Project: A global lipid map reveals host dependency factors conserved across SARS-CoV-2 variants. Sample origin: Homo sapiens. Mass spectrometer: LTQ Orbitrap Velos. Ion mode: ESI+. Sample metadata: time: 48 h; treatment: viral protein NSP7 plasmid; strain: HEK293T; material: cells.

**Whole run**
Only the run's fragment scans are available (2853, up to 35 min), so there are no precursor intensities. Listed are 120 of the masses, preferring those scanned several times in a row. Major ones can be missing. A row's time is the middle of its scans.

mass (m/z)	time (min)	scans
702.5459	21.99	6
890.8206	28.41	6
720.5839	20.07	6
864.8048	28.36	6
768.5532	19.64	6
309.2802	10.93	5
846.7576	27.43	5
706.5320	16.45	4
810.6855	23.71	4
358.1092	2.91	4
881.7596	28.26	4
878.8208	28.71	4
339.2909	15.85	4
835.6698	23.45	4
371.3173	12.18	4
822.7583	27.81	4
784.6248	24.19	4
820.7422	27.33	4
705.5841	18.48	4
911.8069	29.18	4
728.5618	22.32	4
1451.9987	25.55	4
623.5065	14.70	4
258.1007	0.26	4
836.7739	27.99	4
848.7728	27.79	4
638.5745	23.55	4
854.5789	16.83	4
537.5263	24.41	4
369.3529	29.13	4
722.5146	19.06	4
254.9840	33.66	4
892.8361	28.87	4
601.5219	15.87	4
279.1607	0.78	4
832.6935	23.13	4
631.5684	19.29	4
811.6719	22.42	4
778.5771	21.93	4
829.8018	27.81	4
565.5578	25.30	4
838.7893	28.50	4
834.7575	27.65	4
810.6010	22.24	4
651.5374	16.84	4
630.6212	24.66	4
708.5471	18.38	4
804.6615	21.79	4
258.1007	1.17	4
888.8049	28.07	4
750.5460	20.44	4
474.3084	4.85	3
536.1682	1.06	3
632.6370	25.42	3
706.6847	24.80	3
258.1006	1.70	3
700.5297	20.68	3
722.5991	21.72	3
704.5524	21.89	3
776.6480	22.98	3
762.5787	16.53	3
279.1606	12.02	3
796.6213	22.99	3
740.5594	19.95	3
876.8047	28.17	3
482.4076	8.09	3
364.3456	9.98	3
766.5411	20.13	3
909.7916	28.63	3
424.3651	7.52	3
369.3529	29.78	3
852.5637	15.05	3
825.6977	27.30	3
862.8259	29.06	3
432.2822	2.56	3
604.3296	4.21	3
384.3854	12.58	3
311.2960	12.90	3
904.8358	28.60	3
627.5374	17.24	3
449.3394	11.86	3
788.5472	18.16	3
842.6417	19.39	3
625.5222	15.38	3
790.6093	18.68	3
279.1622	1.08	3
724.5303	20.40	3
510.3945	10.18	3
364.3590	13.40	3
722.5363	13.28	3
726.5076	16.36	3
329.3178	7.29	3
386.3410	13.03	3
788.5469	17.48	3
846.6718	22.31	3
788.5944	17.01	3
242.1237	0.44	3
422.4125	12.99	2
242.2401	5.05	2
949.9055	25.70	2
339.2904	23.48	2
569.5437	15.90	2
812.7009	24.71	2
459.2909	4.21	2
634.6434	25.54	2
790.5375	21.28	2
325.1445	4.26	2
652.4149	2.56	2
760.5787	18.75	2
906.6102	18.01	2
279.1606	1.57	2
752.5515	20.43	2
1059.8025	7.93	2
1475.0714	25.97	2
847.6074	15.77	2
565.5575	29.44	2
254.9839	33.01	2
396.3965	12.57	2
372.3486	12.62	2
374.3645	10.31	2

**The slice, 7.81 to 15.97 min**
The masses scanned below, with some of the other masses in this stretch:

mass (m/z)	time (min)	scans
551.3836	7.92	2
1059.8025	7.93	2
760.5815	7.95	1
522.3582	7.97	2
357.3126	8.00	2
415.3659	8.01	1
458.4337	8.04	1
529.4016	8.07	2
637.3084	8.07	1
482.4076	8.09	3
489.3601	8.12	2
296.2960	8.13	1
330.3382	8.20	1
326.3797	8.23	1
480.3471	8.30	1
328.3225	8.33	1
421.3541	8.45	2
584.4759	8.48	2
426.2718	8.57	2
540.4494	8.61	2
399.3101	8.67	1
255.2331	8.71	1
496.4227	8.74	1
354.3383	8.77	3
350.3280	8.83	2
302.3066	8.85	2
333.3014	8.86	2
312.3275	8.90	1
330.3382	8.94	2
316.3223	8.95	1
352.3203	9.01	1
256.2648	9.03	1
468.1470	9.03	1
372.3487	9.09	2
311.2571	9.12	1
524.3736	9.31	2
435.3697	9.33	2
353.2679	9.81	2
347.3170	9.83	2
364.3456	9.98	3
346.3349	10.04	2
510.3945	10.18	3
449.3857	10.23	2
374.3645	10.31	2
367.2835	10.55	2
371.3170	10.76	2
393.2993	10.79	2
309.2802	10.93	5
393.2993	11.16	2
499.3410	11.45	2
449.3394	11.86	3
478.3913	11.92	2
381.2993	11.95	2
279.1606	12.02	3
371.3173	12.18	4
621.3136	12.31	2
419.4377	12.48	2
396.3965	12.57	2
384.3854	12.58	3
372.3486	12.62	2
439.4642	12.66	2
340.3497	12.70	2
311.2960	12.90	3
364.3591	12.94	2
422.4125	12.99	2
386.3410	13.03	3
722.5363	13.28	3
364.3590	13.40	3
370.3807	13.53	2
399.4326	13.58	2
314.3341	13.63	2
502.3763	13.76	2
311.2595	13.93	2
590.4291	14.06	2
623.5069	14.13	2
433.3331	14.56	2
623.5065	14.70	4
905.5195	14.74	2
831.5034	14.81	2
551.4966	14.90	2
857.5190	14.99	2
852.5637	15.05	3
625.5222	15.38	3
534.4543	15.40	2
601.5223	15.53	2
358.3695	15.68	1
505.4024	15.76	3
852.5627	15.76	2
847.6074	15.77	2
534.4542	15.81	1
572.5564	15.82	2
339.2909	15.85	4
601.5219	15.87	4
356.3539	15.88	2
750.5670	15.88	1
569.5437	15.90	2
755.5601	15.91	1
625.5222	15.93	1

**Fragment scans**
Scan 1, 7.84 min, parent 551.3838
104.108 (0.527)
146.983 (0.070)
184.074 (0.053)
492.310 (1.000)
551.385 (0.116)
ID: Tentative composition C32H52N2NaO4+. Another ion of the same compound would help confirm this. Confidence 0.78.
Fragment ions:
- 104.108 C5H14NO+
- 492.310 C29H43NNaO4+ (loss of C3H9N)
- 551.385 C32H52N2NaO4+ precursor

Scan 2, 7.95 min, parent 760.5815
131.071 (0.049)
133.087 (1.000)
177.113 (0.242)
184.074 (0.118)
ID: Tentatively CCCCCCCCCCCCCCOCCOCCOCCOCCOCCOCCOCCOCCOCCOCCOCCOCCO or a related isomer (C38H78O13, [M+NH4]+). Confidence 0.59. Likely class: Organooxygen compounds.
Fragment ions:
- 131.071 C6H11O3+
- 133.087 C6H13O3+
- 177.113 C8H17O4+

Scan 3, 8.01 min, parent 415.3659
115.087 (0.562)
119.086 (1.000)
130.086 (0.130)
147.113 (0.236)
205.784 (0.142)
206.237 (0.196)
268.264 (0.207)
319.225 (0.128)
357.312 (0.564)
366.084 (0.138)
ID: Small ions: 119.086 C9H11+, 115.087 C5H11N2O+. Tentative formulas, best first: C22H47N4O3+, score 0.08. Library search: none.

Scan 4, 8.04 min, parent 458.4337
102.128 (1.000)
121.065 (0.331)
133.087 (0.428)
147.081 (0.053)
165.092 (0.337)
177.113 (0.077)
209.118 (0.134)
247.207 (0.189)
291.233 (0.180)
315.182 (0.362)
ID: Small ions: 133.087 C6H13O3+, 121.065 C8H9O+, 102.128 C6H16N+. Possible markers: 133.087 (polyethylene glycol unit). No confident formula. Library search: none.

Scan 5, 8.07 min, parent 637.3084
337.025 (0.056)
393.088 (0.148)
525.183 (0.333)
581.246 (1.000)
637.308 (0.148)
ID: Neutral losses: C4H8 to 581.246. Tentative formulas, best first: C28H46N4NaO11+, score 0.34. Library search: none.

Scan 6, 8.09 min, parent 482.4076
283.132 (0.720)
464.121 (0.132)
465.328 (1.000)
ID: Composition C25H56NO7+; not identified further. This scan alone may not settle the call. Much of the strong signal is not assigned to this ion.

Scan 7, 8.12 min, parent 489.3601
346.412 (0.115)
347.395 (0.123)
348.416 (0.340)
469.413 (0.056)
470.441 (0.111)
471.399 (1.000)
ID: Tentative composition C30H49O5+. This scan alone may not settle the call. Much of the strong signal is not assigned to this ion.

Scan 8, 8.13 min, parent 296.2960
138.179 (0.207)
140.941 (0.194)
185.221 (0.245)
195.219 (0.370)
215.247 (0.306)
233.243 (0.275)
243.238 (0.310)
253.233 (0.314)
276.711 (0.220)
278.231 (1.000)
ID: Tentative composition C19H38NO+. This scan alone may not settle the call. Much of the strong signal is not assigned to this ion.

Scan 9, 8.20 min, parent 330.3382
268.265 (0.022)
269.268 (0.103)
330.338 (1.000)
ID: Composition C20H44NO2+; not identified further. This scan alone may not settle the call.

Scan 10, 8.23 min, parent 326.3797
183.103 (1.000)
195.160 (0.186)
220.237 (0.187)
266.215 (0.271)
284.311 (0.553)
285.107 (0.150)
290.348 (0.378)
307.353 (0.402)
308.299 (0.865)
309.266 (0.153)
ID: Tentative composition C22H48N+. This scan alone may not settle the call. Much of the strong signal is not assigned to this ion.

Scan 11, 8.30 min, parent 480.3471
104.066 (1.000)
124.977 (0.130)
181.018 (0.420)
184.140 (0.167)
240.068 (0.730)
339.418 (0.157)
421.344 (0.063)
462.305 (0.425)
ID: Composition C24H51NO6P+; not identified further. This scan alone may not settle the call. Much of the strong signal is not assigned to this ion.

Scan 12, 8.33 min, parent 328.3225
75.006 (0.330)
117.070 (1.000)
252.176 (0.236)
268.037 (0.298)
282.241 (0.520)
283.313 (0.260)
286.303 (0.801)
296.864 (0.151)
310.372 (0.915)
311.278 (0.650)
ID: Tentative composition C20H42NO2+. Much of the strong signal is not assigned to this ion.

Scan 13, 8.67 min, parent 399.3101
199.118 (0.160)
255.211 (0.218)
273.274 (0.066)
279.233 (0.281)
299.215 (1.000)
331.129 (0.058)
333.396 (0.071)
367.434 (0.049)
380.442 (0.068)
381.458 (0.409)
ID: Composition C21H44NaO5+; not identified further. Another ion of the same compound would help confirm this. Much of the strong signal is not assigned to this ion.

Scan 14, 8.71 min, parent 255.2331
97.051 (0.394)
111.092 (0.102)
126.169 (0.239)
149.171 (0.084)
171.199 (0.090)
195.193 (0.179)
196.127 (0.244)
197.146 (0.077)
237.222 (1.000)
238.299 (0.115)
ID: C16H31O2+; most likely C16H30O2 as [M+H]+. No structure assigned. Much of the strong signal is not assigned to this ion.

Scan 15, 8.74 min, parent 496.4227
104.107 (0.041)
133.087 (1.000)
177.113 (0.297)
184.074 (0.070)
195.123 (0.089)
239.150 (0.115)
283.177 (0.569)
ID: Tentatively 3,6,9,12,15,18-Hexaoxadotriacontan-1-ol, CCCCCCCCCCCCCCOCCOCCOCCOCCOCCOCCO or a related isomer (C26H54O7, [M+NH4]+). Confidence 0.51. Likely class: Organooxygen compounds.
Fragment ions:
- 195.123 C8H19O5+
- 239.150 C10H23O6+
- 283.177 C12H27O7+
Possible structures for C26H54O7 [M+NH4]+ (probability):
- 0.42 3,6,9,12,15,18-Hexaoxadotriacontan-1-ol, CCCCCCCCCCCCCCOCCOCCOCCOCCOCCOCCO
- 0.07 CCCCCCCCCCCCC(C)OCCOCCOCCOCCOCCOCCO (in silico)
- 0.51 something else

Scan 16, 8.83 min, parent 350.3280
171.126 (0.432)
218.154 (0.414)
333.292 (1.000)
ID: Tentative composition C19H44NO4+. Another ion of the same compound would help confirm this. Much of the strong signal is not assigned to this ion.

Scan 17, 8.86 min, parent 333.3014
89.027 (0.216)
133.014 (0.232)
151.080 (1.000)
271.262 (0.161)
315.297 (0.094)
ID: Composition C19H41O4+; not identified further. This scan alone may not settle the call. Much of the strong signal is not assigned to this ion.

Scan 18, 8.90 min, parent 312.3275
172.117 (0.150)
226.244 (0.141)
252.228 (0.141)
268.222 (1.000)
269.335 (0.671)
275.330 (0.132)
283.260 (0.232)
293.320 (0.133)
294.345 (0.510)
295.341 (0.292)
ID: Tentative composition C20H42NO+. This scan alone may not settle the call. Much of the strong signal is not assigned to this ion.

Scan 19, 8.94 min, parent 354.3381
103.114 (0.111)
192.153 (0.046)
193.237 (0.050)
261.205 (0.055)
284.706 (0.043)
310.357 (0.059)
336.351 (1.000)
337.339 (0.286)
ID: Tentative composition C22H44NO2+. Much of the strong signal is not assigned to this ion.

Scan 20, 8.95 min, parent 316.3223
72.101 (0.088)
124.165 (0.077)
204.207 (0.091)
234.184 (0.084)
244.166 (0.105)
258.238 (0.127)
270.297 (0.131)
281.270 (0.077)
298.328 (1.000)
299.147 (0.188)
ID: Tentative composition C19H42NO2+. Much of the strong signal is not assigned to this ion.

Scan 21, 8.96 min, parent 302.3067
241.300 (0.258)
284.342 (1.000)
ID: Composition C18H40NO2+; not identified further. Much of the strong signal is not assigned to this ion.

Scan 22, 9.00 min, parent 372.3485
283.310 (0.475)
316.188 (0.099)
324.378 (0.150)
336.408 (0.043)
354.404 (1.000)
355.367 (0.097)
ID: Tentative composition C22H46NO3+. Much of the strong signal is not assigned to this ion.

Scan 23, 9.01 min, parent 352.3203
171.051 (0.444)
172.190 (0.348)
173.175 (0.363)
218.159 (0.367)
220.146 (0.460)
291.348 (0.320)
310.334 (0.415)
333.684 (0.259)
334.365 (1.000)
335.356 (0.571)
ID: Tentative composition C20H43NNaO2+. Another ion of the same compound would help confirm this. Much of the strong signal is not assigned to this ion.

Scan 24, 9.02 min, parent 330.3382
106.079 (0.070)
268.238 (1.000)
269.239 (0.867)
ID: Composition C20H44NO2+; not identified further. This scan alone may not settle the call. Much of the strong signal is not assigned to this ion.

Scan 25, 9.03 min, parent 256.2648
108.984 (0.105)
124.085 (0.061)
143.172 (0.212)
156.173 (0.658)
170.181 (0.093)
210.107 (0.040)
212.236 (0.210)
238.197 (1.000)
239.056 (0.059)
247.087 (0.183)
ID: Tentative composition C16H34NO+. This scan alone may not settle the call. Much of the strong signal is not assigned to this ion.

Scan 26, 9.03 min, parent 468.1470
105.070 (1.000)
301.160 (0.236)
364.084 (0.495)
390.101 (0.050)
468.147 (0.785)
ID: Tentative composition C29H26NOS2+. Confidence 0.60.
Fragment ions:
- 105.070 C8H9+
- 301.160 C22H21O+ (loss of C7H5NS2)
- 364.084 C21H18NOS2+ (loss of C8H8)
- 390.101 C23H20NOS2+ (loss of C6H6)
- 468.147 C29H26NOS2+ precursor

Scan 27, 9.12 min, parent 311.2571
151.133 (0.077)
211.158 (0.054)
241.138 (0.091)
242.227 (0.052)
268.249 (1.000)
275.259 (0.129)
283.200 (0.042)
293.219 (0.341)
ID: Tentative composition C17H36NaO3+. Another ion of the same compound would help confirm this. Much of the strong signal is not assigned to this ion.

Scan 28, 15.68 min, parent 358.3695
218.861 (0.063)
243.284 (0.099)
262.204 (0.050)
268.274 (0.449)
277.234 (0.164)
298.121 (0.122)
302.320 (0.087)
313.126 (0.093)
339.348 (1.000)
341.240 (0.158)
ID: Tentative composition C22H48NO2+.

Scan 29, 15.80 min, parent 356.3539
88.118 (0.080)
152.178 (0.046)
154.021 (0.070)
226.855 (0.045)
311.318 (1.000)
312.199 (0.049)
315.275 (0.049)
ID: Composition C22H46NO2+; not identified further.

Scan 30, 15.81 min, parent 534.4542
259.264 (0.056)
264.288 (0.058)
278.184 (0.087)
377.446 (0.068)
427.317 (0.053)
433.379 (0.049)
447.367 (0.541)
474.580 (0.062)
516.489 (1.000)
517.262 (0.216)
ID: Tentative composition C33H60NO4+. This scan alone may not settle the call. Much of the strong signal is not assigned to this ion.

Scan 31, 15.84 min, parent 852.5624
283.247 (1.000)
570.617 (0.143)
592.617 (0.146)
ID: Tentative composition C43H83NO13P+. This scan alone may not settle the call. Much of the strong signal is not assigned to this ion.

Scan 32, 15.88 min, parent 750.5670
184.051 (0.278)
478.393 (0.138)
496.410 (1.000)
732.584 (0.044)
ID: Tentative composition C40H81NO9P+. This scan alone may not settle the call.

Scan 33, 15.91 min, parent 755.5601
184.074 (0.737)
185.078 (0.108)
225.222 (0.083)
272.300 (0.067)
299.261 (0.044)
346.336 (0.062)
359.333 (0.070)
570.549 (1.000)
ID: Tentative formulas, best first: C45H75N2O7+, score 0.19. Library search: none.

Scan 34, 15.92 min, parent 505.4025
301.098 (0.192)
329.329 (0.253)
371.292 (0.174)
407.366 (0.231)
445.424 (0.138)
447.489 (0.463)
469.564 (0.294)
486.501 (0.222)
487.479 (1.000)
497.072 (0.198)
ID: Tentative composition C30H53N2O4+. This scan alone may not settle the call. Much of the strong signal is not assigned to this ion.

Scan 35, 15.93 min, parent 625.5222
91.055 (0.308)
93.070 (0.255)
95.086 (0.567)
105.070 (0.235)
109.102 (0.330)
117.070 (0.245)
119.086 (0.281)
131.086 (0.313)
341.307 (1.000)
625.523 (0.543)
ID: Tentative composition C41H69O4+.
Fragment ions:
- 91.055 C7H7+
- 93.070 C7H9+
- 95.086 C7H11+
- 105.070 C8H9+
- 109.102 C8H13+
- 117.070 C9H9+
- 119.086 C9H11+
- 131.086 C10H11+
- 341.307 C21H41O3+
- 625.523 C41H69O4+ precursor

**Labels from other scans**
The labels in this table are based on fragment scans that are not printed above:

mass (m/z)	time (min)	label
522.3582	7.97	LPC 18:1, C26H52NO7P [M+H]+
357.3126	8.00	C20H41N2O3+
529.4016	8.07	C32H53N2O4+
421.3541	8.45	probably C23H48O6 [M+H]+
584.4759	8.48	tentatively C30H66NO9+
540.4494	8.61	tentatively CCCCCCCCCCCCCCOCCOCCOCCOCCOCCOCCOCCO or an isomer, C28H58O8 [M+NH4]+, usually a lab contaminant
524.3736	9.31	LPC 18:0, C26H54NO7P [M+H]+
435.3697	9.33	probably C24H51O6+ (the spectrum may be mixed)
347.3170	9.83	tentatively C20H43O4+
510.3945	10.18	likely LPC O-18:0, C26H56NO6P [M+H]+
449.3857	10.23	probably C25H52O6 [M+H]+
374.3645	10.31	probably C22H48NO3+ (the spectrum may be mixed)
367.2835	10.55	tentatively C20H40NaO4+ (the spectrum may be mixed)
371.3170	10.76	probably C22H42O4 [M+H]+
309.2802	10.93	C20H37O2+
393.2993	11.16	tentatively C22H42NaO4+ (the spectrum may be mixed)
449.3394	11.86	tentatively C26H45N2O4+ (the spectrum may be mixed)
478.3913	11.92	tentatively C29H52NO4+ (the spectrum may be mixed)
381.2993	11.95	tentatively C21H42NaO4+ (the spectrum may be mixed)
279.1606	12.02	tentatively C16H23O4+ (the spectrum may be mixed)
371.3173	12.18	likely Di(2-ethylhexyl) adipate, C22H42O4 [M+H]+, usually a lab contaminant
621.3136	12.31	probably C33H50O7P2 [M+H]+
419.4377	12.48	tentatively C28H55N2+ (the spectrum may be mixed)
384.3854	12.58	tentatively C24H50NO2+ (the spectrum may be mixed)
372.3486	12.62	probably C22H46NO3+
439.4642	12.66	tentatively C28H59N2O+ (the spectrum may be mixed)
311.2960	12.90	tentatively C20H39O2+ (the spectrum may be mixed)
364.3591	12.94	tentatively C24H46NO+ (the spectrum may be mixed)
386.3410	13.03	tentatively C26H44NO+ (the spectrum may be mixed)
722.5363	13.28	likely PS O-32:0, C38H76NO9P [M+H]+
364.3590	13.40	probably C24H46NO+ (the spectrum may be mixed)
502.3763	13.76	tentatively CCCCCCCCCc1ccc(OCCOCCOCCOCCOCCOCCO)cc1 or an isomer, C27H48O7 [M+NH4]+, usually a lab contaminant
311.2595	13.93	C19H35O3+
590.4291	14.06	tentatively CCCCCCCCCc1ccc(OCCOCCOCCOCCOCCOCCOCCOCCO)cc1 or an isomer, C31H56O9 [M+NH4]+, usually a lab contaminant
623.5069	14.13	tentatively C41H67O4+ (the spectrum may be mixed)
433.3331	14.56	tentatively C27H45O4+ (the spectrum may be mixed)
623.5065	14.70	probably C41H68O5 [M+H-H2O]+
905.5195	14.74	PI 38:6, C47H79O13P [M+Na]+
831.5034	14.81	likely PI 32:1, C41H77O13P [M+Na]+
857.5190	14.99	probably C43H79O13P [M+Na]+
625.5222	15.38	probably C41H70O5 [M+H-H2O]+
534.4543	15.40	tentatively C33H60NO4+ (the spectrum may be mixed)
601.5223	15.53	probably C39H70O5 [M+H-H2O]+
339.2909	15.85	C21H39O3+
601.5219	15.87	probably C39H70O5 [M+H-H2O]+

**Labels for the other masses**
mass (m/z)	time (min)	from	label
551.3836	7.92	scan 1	tentatively C32H52N2NaO4+
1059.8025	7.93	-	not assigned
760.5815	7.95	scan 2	tentatively CCCCCCCCCCCCCCOCCOCCOCCOCCOCCOCCOCCOCCOCCOCCOCCOCCO or an isomer, C38H78O13 [M+NH4]+, usually a lab contaminant
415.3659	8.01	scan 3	not assigned
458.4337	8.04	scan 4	not assigned
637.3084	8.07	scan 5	not assigned
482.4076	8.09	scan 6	probably C25H56NO7+ (the spectrum may be mixed)
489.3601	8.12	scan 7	tentatively C30H49O5+ (the spectrum may be mixed)
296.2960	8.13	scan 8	tentatively C19H38NO+ (the spectrum may be mixed)
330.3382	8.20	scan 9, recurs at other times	probably C20H44NO2+ (perhaps background, or a peak's tail)
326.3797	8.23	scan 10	tentatively C22H48N+ (the spectrum may be mixed)
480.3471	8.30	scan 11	probably C24H51NO6P+ (the spectrum may be mixed)
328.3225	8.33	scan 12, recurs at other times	tentatively C20H42NO2+ (the spectrum may be mixed) (perhaps background, or a peak's tail)
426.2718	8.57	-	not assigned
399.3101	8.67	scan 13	probably C21H44NaO5+ (the spectrum may be mixed)
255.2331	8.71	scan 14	probably C16H30O2 [M+H]+ (the spectrum may be mixed)
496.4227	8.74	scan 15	tentatively 3,6,9,12,15,18-Hexaoxadotriacontan-1-ol or an isomer, C26H54O7 [M+NH4]+, usually a lab contaminant
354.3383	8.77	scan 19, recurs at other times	tentatively C22H44NO2+ (the spectrum may be mixed) (perhaps background, or a peak's tail)
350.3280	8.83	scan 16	tentatively C19H44NO4+ (the spectrum may be mixed)
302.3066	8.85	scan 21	probably C18H40NO2+ (the spectrum may be mixed)
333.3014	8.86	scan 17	probably C19H41O4+ (the spectrum may be mixed)
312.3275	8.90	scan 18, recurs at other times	tentatively C20H42NO+ (the spectrum may be mixed) (perhaps background, or a peak's tail)
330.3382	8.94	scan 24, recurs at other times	probably C20H44NO2+ (the spectrum may be mixed) (perhaps background, or a peak's tail)
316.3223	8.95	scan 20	tentatively C19H42NO2+ (the spectrum may be mixed)
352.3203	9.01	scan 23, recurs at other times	tentatively C20H43NNaO2+ (the spectrum may be mixed) (perhaps background, or a peak's tail)
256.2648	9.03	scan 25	tentatively C16H34NO+ (the spectrum may be mixed)
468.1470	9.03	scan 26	tentatively C29H26NOS2+
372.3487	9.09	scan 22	tentatively C22H46NO3+ (the spectrum may be mixed)
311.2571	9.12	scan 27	tentatively C17H36NaO3+ (the spectrum may be mixed)
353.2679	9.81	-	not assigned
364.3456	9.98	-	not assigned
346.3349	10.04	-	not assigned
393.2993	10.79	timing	probably [M+Na]+ of the molecule that gives 371.3170 (C22H42O4)
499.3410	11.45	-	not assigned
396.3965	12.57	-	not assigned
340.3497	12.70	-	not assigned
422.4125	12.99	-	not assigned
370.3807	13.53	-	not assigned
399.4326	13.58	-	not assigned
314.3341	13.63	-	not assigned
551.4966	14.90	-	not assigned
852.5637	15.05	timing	probably [M+NH4]+ of the molecule that gives 857.5190 (C43H79O13P)
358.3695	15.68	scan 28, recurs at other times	tentatively C22H48NO2+ (perhaps background, or a peak's tail)
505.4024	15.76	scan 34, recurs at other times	tentatively C30H53N2O4+ (the spectrum may be mixed) (perhaps background, or a peak's tail)
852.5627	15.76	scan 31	tentatively C43H83NO13P+ (the spectrum may be mixed)
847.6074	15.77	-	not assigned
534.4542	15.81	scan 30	tentatively C33H60NO4+ (the spectrum may be mixed)
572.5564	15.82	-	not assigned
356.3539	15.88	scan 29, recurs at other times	probably C22H46NO2+ (perhaps background, or a peak's tail)
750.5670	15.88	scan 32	tentatively C40H81NO9P+
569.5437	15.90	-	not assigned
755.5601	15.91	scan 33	not assigned
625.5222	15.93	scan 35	tentatively C41H69O4+

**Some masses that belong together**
- At 10.76 min, 2 masses probably come from one molecule, C22H42O4: 371.3170 [M+H]+ and 393.2993 [M+Na]+.
- At 14.99 min, 2 masses probably come from one molecule, C43H79O13P: 857.5190 [M+Na]+ and 852.5637 [M+NH4]+.